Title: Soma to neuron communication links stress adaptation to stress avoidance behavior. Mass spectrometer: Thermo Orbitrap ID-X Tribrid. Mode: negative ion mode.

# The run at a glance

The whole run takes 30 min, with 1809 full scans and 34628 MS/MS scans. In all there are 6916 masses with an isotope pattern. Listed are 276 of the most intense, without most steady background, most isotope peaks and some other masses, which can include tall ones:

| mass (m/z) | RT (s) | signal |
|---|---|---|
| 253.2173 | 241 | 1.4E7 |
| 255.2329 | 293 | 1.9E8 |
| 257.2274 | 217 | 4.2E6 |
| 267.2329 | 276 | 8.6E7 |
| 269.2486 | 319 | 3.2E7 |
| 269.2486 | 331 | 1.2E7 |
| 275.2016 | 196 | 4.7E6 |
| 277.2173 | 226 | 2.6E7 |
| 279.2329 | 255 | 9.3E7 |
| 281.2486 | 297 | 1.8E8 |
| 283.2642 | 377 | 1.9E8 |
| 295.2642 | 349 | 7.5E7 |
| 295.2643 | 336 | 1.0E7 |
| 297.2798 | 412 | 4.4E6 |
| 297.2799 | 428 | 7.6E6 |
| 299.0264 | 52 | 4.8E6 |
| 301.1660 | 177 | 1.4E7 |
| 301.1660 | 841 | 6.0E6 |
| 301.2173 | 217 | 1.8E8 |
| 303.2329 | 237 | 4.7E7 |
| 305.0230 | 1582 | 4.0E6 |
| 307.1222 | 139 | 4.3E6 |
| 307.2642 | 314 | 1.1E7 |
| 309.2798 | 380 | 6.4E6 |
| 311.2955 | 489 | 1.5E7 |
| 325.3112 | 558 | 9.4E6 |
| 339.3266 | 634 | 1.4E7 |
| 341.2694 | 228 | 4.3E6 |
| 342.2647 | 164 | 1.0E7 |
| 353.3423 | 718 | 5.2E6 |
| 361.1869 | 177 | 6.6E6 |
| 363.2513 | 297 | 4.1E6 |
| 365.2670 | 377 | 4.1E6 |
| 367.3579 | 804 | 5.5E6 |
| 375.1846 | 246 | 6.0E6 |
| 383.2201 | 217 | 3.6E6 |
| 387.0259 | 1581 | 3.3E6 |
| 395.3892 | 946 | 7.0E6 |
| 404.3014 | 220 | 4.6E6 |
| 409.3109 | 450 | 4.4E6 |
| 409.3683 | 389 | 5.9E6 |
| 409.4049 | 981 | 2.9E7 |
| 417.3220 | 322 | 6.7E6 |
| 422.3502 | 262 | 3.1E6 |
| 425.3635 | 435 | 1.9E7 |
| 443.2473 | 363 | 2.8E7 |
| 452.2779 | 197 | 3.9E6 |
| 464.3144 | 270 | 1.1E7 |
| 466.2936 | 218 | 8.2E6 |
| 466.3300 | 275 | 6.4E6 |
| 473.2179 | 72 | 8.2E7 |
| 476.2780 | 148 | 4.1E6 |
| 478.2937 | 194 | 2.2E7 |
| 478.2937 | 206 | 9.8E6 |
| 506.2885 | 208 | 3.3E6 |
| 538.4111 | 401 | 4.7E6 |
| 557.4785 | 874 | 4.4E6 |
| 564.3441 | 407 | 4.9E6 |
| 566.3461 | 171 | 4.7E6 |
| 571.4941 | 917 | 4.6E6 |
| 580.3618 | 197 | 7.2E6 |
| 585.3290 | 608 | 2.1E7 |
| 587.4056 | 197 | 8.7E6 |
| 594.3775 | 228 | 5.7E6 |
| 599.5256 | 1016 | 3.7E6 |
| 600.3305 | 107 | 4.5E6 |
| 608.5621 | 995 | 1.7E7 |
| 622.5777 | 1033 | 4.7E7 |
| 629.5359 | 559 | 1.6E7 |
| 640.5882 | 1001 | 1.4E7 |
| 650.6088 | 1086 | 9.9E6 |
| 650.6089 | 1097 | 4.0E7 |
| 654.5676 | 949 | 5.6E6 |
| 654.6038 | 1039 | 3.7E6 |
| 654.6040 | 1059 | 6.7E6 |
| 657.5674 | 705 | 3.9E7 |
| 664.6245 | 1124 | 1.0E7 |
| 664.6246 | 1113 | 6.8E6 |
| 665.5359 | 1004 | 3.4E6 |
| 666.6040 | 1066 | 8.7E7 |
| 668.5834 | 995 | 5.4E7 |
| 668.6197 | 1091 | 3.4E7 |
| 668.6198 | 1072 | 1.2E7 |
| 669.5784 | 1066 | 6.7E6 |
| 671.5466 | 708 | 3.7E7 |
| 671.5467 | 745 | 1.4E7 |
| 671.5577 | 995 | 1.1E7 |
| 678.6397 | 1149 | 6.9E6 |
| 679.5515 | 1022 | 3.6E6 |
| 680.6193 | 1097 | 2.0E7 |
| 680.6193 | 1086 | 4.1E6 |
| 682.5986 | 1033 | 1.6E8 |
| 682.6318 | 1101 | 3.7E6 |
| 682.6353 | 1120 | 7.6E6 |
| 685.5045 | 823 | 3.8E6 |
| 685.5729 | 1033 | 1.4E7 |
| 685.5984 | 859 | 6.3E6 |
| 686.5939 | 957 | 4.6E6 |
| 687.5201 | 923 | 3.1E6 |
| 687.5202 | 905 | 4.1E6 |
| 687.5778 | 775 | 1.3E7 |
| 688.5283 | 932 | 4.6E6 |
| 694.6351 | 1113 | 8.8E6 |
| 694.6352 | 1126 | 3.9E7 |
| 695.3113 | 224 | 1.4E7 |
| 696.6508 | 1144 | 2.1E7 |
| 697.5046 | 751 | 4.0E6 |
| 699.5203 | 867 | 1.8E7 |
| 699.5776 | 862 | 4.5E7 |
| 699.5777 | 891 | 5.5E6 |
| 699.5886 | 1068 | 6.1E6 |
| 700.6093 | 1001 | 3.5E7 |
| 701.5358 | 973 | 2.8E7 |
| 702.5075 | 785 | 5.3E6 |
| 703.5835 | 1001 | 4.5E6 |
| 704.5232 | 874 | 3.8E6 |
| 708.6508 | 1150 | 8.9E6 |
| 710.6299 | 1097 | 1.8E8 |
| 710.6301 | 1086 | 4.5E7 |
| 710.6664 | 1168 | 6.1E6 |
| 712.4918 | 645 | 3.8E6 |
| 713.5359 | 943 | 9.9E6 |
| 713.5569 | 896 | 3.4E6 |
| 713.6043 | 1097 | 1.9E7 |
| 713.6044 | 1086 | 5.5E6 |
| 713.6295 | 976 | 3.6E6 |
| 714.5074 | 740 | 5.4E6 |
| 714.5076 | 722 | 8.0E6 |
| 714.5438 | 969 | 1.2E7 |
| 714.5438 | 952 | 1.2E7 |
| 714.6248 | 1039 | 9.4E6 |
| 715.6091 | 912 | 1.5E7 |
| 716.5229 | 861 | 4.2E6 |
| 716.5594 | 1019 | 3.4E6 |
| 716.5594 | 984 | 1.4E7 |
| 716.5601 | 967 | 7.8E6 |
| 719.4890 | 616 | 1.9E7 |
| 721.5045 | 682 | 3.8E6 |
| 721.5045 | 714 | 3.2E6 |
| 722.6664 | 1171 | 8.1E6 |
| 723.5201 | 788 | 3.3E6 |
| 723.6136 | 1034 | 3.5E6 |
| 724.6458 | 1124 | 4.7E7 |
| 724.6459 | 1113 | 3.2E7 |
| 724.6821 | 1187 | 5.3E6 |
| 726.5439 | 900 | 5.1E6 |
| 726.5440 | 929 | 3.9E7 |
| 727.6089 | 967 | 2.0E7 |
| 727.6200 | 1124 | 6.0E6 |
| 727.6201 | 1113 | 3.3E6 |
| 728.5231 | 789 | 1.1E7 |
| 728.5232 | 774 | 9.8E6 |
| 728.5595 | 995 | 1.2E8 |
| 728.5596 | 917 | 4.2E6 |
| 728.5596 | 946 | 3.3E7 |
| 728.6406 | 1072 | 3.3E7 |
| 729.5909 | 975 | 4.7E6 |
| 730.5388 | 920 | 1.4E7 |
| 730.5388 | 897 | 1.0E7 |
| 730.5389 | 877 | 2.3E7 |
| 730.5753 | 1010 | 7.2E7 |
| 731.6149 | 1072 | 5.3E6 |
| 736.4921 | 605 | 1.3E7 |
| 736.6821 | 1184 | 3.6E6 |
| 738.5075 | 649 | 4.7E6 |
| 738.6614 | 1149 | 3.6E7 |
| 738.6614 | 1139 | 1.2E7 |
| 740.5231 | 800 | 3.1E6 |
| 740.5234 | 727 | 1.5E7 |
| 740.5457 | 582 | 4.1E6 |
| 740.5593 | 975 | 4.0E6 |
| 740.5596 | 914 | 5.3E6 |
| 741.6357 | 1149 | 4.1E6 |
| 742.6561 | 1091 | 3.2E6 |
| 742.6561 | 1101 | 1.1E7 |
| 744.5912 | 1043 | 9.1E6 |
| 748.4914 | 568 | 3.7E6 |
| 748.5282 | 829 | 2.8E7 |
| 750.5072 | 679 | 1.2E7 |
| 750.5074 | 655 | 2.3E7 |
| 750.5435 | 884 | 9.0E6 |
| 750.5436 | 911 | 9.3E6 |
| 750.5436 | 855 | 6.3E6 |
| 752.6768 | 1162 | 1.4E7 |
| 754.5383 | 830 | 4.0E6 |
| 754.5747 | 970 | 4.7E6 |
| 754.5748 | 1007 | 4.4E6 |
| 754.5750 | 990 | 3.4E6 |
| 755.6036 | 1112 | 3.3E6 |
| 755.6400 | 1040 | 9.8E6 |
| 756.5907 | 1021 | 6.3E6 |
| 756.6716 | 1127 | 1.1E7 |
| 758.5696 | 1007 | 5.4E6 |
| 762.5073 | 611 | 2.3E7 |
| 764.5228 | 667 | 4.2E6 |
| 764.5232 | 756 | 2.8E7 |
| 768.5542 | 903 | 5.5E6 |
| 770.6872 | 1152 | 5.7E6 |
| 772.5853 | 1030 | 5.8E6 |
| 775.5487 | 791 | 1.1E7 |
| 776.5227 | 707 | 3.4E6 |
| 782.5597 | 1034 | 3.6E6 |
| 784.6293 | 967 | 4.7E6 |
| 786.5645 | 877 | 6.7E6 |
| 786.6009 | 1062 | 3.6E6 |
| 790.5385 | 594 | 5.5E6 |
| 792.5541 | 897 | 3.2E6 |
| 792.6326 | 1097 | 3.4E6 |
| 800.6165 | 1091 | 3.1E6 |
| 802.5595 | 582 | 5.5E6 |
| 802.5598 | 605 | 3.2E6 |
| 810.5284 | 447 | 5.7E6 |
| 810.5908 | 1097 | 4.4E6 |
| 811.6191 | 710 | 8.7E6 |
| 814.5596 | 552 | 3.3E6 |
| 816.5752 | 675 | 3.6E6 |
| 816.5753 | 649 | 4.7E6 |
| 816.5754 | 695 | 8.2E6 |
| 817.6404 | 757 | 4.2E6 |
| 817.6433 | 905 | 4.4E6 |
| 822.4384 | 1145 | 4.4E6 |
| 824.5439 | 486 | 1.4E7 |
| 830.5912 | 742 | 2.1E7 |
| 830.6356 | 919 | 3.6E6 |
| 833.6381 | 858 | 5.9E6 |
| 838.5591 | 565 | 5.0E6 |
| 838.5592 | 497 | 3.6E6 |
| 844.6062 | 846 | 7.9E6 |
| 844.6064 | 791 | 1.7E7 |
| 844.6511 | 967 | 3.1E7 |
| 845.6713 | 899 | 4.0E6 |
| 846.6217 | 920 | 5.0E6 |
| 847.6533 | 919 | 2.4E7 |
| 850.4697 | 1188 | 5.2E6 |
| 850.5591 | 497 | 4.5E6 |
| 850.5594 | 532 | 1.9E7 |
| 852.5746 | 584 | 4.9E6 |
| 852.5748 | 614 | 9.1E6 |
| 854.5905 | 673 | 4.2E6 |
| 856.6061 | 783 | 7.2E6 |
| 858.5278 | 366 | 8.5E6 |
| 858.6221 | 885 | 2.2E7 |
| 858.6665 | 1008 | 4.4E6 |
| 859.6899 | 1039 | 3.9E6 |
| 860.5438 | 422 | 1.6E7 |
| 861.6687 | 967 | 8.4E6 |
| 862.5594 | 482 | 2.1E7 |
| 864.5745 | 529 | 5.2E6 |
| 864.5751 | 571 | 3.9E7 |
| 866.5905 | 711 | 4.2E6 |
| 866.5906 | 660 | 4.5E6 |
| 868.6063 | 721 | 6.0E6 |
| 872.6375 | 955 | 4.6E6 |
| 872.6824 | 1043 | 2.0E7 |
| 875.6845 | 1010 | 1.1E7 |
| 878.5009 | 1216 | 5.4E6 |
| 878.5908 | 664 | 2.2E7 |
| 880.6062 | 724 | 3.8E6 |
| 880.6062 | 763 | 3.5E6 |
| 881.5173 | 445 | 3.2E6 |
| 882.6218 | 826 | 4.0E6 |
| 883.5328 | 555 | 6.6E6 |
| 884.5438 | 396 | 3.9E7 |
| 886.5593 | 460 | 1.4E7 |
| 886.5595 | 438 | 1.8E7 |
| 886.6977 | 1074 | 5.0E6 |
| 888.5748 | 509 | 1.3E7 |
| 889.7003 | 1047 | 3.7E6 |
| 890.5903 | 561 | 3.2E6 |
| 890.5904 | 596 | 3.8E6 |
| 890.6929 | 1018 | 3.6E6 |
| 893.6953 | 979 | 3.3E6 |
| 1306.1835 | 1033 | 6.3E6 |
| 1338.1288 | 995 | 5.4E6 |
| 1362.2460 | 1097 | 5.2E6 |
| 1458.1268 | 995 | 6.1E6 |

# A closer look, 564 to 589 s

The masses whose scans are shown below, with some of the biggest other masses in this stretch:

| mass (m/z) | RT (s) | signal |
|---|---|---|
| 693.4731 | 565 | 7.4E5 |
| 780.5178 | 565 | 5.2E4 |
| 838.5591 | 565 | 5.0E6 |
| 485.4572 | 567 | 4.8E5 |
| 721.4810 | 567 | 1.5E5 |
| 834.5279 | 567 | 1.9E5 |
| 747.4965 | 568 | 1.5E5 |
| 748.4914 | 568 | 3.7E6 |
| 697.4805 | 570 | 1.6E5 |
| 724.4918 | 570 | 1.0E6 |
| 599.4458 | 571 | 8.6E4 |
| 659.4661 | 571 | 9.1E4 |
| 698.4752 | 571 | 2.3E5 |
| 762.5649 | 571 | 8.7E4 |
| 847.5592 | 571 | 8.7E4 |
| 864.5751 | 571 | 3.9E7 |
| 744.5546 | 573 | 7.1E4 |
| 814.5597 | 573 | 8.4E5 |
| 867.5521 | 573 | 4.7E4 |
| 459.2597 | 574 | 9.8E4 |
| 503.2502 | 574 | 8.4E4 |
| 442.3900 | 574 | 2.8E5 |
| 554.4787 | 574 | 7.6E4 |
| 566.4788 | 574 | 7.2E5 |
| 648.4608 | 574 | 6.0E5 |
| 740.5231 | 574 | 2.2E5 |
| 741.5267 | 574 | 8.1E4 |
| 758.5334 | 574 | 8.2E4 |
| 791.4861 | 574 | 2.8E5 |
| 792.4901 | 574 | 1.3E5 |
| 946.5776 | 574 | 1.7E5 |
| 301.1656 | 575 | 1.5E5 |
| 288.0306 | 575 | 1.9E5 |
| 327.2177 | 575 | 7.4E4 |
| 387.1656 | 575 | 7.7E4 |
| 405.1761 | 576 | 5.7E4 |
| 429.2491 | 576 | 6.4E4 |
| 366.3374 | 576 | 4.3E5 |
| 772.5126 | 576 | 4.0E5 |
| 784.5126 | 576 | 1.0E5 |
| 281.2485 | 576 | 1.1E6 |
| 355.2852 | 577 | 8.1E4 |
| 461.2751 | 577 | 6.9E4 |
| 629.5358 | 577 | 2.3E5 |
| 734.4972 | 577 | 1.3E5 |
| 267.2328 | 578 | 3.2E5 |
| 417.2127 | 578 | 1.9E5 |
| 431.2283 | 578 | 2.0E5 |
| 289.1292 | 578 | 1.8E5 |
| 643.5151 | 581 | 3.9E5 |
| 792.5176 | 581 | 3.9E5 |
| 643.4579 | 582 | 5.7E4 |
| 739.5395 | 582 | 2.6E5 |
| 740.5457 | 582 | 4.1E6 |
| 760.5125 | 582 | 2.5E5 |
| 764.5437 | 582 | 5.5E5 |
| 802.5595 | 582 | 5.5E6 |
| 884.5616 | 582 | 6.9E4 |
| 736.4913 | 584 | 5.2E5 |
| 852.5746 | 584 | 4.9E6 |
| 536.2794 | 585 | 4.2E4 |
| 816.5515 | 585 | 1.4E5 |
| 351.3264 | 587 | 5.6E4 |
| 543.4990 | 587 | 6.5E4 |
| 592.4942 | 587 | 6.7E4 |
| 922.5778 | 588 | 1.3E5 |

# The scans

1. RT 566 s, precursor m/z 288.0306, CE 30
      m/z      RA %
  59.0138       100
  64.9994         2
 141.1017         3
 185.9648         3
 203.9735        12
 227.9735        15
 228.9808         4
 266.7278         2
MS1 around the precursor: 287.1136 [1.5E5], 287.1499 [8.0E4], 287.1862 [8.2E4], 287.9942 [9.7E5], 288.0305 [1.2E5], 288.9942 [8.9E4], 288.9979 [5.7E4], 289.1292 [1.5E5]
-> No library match. Ranked ion formulas (unconfirmed): C11H12Cl2N3O2-, score 0.50. If right, neutral C11H13Cl2N3O2, [M-H]-. The spectrum may be mixed.

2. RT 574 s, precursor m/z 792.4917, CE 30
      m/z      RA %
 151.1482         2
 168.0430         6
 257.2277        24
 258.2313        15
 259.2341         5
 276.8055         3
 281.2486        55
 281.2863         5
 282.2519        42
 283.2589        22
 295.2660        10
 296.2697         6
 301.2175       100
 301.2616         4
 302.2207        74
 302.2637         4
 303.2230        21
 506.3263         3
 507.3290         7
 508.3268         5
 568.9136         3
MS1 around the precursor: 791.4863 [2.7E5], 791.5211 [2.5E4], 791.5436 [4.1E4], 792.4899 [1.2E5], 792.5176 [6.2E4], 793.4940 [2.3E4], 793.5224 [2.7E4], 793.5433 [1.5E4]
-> Tentative composition C44H72O10P-.

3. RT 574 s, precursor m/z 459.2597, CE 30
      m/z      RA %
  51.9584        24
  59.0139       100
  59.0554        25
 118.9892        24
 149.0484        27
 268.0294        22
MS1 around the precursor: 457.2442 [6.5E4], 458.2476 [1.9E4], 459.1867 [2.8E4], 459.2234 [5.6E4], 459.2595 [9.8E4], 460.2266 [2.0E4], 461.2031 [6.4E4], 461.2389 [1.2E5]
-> The ion is C23H39O9-. A better scan would help confirm this.

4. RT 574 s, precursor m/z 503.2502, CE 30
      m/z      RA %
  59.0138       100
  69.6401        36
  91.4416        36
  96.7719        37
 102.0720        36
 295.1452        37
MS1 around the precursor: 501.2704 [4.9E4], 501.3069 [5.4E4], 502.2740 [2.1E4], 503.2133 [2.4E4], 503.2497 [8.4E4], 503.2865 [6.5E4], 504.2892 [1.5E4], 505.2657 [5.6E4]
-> Tentative composition C24H39O11-. Another ion of the same compound would help confirm this. Some main peaks are unassigned, so the spectrum may be mixed. The spectrum may be mixed.

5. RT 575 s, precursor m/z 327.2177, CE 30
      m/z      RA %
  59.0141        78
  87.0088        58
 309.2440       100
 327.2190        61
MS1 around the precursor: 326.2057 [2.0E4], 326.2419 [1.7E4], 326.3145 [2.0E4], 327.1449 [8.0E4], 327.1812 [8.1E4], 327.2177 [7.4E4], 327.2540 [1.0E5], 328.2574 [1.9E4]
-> Tentative composition C18H31O5-. A better scan would help confirm this. The spectrum may be mixed.

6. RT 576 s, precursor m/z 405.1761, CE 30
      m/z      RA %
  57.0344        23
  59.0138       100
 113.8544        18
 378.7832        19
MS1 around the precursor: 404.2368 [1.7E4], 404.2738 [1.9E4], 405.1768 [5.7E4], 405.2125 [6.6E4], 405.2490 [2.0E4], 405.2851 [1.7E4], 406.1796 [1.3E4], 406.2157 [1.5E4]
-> Tentative composition C18H29O10-. The spectrum may be mixed.

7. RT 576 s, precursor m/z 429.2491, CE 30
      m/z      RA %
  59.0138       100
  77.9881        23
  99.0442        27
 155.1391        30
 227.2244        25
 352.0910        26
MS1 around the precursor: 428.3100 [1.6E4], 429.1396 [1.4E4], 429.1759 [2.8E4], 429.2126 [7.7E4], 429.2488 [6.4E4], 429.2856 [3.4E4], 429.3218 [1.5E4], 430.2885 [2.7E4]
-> Assigned ions: 99.0442 C5H7O2-, 59.0138 C2H3O2-. Tentative composition C22H37O8-. The spectrum may be mixed.

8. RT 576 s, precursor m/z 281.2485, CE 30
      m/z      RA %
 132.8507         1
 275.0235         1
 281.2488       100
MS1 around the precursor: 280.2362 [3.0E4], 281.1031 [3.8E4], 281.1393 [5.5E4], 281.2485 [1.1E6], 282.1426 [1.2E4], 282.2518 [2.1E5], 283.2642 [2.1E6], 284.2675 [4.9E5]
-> Tentative composition C18H33O2-. A better scan would help confirm this.

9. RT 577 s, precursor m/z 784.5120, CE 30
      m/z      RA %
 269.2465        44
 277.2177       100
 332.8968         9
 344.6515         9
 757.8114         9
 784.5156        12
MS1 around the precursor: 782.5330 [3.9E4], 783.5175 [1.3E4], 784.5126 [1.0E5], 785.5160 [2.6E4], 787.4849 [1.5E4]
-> Tentatively the lipid PS 36:3 (C42H76NO10P, [M-H]-).

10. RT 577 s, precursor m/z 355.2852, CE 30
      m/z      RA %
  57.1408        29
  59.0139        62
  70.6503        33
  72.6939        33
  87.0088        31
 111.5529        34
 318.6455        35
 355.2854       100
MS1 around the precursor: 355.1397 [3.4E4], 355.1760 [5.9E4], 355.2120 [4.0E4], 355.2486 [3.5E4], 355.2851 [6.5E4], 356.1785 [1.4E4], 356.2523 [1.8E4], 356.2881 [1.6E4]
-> The ion is C21H39O4-. The spectrum may be mixed.

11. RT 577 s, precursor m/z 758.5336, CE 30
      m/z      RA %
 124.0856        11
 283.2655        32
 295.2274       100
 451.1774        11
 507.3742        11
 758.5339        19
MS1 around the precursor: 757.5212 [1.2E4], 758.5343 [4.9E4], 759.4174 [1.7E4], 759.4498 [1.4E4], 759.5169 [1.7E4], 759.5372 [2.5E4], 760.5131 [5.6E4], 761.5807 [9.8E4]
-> Likely the lipid PE 36:2;O (C41H78NO9P, [M-H]-).

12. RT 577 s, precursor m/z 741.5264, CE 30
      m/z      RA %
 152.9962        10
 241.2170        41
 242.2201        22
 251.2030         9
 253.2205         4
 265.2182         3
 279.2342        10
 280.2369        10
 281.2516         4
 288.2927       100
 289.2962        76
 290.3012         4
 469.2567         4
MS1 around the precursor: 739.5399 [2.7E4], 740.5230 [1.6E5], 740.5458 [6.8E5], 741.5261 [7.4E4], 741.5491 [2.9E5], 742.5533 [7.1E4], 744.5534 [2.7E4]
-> Tentative composition C41H75NO8P-. The selected precursor is its M+1 isotope peak. The spectrum may be mixed.

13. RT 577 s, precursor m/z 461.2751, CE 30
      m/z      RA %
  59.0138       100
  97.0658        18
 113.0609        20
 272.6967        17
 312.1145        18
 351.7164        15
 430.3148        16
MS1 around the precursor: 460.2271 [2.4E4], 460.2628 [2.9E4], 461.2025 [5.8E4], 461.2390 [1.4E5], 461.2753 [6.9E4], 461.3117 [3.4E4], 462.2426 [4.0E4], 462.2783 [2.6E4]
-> Tentative composition C23H41O9-. Another ion of the same compound would help confirm this. The spectrum may be mixed.

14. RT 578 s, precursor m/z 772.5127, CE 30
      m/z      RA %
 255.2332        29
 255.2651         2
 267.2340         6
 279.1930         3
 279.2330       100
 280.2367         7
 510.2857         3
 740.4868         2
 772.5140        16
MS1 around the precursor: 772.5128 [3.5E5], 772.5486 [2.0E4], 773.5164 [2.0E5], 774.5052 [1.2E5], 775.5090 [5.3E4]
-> Ion C41H75NO10P-, likely [M-H]- of C41H76NO10P; structure open.
Candidates for C41H76NO10P [M-H]-, with the chance of each:
- 15% CCCCCC=CCC=CCCCCCCCC(=O)OC(COC(=O)CCCCCCCCCCCCCCC)COP(=O)(O)OCCNCC(=O)O
- 85% not listed

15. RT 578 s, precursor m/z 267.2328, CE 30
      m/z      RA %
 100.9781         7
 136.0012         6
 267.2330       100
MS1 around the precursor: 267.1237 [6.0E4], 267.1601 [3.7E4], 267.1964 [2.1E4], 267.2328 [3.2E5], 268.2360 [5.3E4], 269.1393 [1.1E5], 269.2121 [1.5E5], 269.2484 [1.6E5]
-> The ion is C17H31O2-. A better scan would help confirm this.

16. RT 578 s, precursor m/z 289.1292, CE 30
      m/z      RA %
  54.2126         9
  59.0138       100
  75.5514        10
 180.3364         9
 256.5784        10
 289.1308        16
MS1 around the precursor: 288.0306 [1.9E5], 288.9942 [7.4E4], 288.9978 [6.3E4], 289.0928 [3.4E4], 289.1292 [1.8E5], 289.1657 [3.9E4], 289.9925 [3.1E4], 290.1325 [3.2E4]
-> The ion is C13H21O7-. A better scan would help confirm this. The spectrum may be mixed.

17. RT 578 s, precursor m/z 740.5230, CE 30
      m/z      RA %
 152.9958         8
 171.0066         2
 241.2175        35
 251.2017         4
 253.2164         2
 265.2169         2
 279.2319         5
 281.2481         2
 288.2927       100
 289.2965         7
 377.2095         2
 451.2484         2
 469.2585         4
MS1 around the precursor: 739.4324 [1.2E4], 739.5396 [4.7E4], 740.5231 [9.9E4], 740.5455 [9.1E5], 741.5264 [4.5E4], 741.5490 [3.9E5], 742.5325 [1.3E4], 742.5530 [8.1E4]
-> Fragment formulas: 241.2175 C15H29O2-, 152.9958 C3H6O5P-. Tentative composition C41H75NO8P-. The spectrum may be mixed.

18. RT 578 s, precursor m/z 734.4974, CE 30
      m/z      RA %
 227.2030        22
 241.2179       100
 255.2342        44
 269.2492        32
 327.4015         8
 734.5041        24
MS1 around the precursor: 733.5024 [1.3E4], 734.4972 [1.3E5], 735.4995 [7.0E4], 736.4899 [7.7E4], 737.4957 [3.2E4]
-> Assigned product ions: 269.2492 C17H33O2-, 241.2179 C15H29O2-. Tentative composition C38H73NO10P-.

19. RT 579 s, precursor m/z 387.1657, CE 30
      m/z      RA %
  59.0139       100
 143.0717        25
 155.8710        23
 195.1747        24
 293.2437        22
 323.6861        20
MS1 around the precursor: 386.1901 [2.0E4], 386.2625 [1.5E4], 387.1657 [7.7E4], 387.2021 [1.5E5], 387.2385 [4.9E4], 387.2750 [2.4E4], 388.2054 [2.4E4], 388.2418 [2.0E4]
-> Peaks explained: 195.1747 C13H23O-, 143.0717 C7H11O3-, 59.0139 C2H3O2-. Tentative composition C18H27O9-. The spectrum may be mixed.

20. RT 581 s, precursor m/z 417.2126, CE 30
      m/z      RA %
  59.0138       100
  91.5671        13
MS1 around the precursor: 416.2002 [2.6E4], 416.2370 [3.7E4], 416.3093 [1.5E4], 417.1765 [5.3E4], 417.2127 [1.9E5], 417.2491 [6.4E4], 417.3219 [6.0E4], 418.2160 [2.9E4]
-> The ion is C20H33O9-. A better scan would help confirm this. The spectrum may be mixed.

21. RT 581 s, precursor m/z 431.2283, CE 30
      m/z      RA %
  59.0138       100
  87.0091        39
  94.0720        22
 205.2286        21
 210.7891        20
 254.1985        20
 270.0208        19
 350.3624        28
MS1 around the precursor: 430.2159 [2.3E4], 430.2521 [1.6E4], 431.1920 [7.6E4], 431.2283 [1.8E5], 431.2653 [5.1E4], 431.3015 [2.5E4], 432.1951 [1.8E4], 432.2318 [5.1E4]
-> The ion is C21H35O9-. A better scan would help confirm this.

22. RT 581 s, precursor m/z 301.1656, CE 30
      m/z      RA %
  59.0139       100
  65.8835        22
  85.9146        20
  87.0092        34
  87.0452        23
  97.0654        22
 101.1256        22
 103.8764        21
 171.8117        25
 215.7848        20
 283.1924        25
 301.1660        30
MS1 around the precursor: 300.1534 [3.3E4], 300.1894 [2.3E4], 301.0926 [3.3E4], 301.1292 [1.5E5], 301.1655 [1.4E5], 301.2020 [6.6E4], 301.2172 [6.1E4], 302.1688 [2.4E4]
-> Tentative composition C15H25O6-. The spectrum may be mixed.

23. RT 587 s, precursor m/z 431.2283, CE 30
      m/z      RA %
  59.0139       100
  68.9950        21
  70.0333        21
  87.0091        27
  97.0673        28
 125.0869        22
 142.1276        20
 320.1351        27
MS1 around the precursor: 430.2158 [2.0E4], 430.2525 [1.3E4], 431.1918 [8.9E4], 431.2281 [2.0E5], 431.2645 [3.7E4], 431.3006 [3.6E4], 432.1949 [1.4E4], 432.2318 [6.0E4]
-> The ion is C21H35O9-. A better scan would help confirm this.

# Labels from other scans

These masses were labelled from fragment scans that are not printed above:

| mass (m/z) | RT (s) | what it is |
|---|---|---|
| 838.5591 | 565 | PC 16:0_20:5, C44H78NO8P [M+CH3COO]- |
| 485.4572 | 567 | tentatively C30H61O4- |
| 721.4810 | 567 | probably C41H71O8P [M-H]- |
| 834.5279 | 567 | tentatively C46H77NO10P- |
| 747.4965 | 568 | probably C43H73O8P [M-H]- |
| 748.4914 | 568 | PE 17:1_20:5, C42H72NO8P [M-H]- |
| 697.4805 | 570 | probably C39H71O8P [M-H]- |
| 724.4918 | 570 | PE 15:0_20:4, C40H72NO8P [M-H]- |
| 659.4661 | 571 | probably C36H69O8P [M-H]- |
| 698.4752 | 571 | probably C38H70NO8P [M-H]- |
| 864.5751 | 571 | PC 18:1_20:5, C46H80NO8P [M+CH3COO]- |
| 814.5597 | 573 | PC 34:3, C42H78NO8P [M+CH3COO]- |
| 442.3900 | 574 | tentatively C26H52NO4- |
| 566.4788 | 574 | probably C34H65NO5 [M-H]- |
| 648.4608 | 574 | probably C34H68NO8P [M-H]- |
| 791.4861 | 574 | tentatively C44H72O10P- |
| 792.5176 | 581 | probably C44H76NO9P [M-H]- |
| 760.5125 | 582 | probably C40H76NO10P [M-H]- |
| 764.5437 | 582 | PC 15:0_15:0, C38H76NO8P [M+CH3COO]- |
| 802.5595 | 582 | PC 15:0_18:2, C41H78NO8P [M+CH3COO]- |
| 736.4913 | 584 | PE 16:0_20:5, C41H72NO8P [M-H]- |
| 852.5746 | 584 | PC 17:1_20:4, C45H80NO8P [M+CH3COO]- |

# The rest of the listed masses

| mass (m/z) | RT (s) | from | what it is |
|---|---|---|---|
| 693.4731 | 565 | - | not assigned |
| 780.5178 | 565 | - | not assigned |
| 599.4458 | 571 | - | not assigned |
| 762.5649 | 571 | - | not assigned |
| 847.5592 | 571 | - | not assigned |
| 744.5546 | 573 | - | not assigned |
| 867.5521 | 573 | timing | probably [M+NO3]- of the molecule that gives 864.5751 (PC 18:1_20:5) |
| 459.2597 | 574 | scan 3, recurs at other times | probably C23H39O9- (perhaps background, or a peak's tail) |
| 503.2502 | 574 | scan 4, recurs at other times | tentatively C24H39O11- (the spectrum may be mixed) (perhaps background, or a peak's tail) |
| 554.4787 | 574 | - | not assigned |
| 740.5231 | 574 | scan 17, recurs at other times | tentatively C41H75NO8P- (the spectrum may be mixed) (perhaps background, or a peak's tail) |
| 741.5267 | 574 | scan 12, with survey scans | probably an isotope peak of 740.5231 |
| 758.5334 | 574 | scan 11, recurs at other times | likely PE 36:2;O, C41H78NO9P [M-H]- (perhaps background, or a peak's tail) |
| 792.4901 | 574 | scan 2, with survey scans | probably an isotope peak of 791.4861 |
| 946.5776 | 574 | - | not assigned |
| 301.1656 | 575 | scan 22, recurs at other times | tentatively C15H25O6- (the spectrum may be mixed) (perhaps background, or a peak's tail) |
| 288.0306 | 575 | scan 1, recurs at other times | not assigned (perhaps background, or a peak's tail) |
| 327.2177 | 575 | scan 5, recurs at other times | tentatively C18H31O5- (the spectrum may be mixed) (perhaps background, or a peak's tail) |
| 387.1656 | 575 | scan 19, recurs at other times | tentatively C18H27O9- (the spectrum may be mixed) (perhaps background, or a peak's tail) |
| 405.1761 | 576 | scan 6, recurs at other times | tentatively C18H29O10- (the spectrum may be mixed) (perhaps background, or a peak's tail) |
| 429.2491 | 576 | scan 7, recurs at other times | tentatively C22H37O8- (the spectrum may be mixed) (perhaps background, or a peak's tail) |
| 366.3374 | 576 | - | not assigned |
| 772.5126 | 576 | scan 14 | probably C41H76NO10P [M-H]- |
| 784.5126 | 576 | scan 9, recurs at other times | tentatively PS 36:3, C42H76NO10P [M-H]- (perhaps background, or a peak's tail) |
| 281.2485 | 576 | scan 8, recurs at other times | tentatively C18H33O2- (perhaps background, or a peak's tail) |
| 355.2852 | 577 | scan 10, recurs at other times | probably C21H39O4- (the spectrum may be mixed) (perhaps background, or a peak's tail) |
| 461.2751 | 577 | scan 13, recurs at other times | tentatively C23H41O9- (the spectrum may be mixed) (perhaps background, or a peak's tail) |
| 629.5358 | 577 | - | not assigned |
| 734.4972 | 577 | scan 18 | tentatively C38H73NO10P- |
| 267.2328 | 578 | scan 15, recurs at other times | probably C17H31O2- (perhaps background, or a peak's tail) |
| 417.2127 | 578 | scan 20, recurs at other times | probably C20H33O9- (the spectrum may be mixed) (perhaps background, or a peak's tail) |
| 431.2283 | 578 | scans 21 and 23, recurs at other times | probably C21H35O9- (perhaps background, or a peak's tail) |
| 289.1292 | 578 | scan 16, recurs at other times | probably C13H21O7- (the spectrum may be mixed) (perhaps background, or a peak's tail) |
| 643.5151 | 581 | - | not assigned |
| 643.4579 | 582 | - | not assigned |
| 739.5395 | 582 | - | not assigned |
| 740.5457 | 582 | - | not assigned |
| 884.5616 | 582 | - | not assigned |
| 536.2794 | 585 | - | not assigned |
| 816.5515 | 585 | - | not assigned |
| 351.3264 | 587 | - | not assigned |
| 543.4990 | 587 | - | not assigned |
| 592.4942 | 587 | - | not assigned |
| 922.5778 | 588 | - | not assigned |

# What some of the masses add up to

- At 571 s, 2 masses probably come from one molecule, PC 18:1_20:5 (C46H80NO8P): 864.5751 [M+CH3COO]- and 867.5521 [M+NO3]-.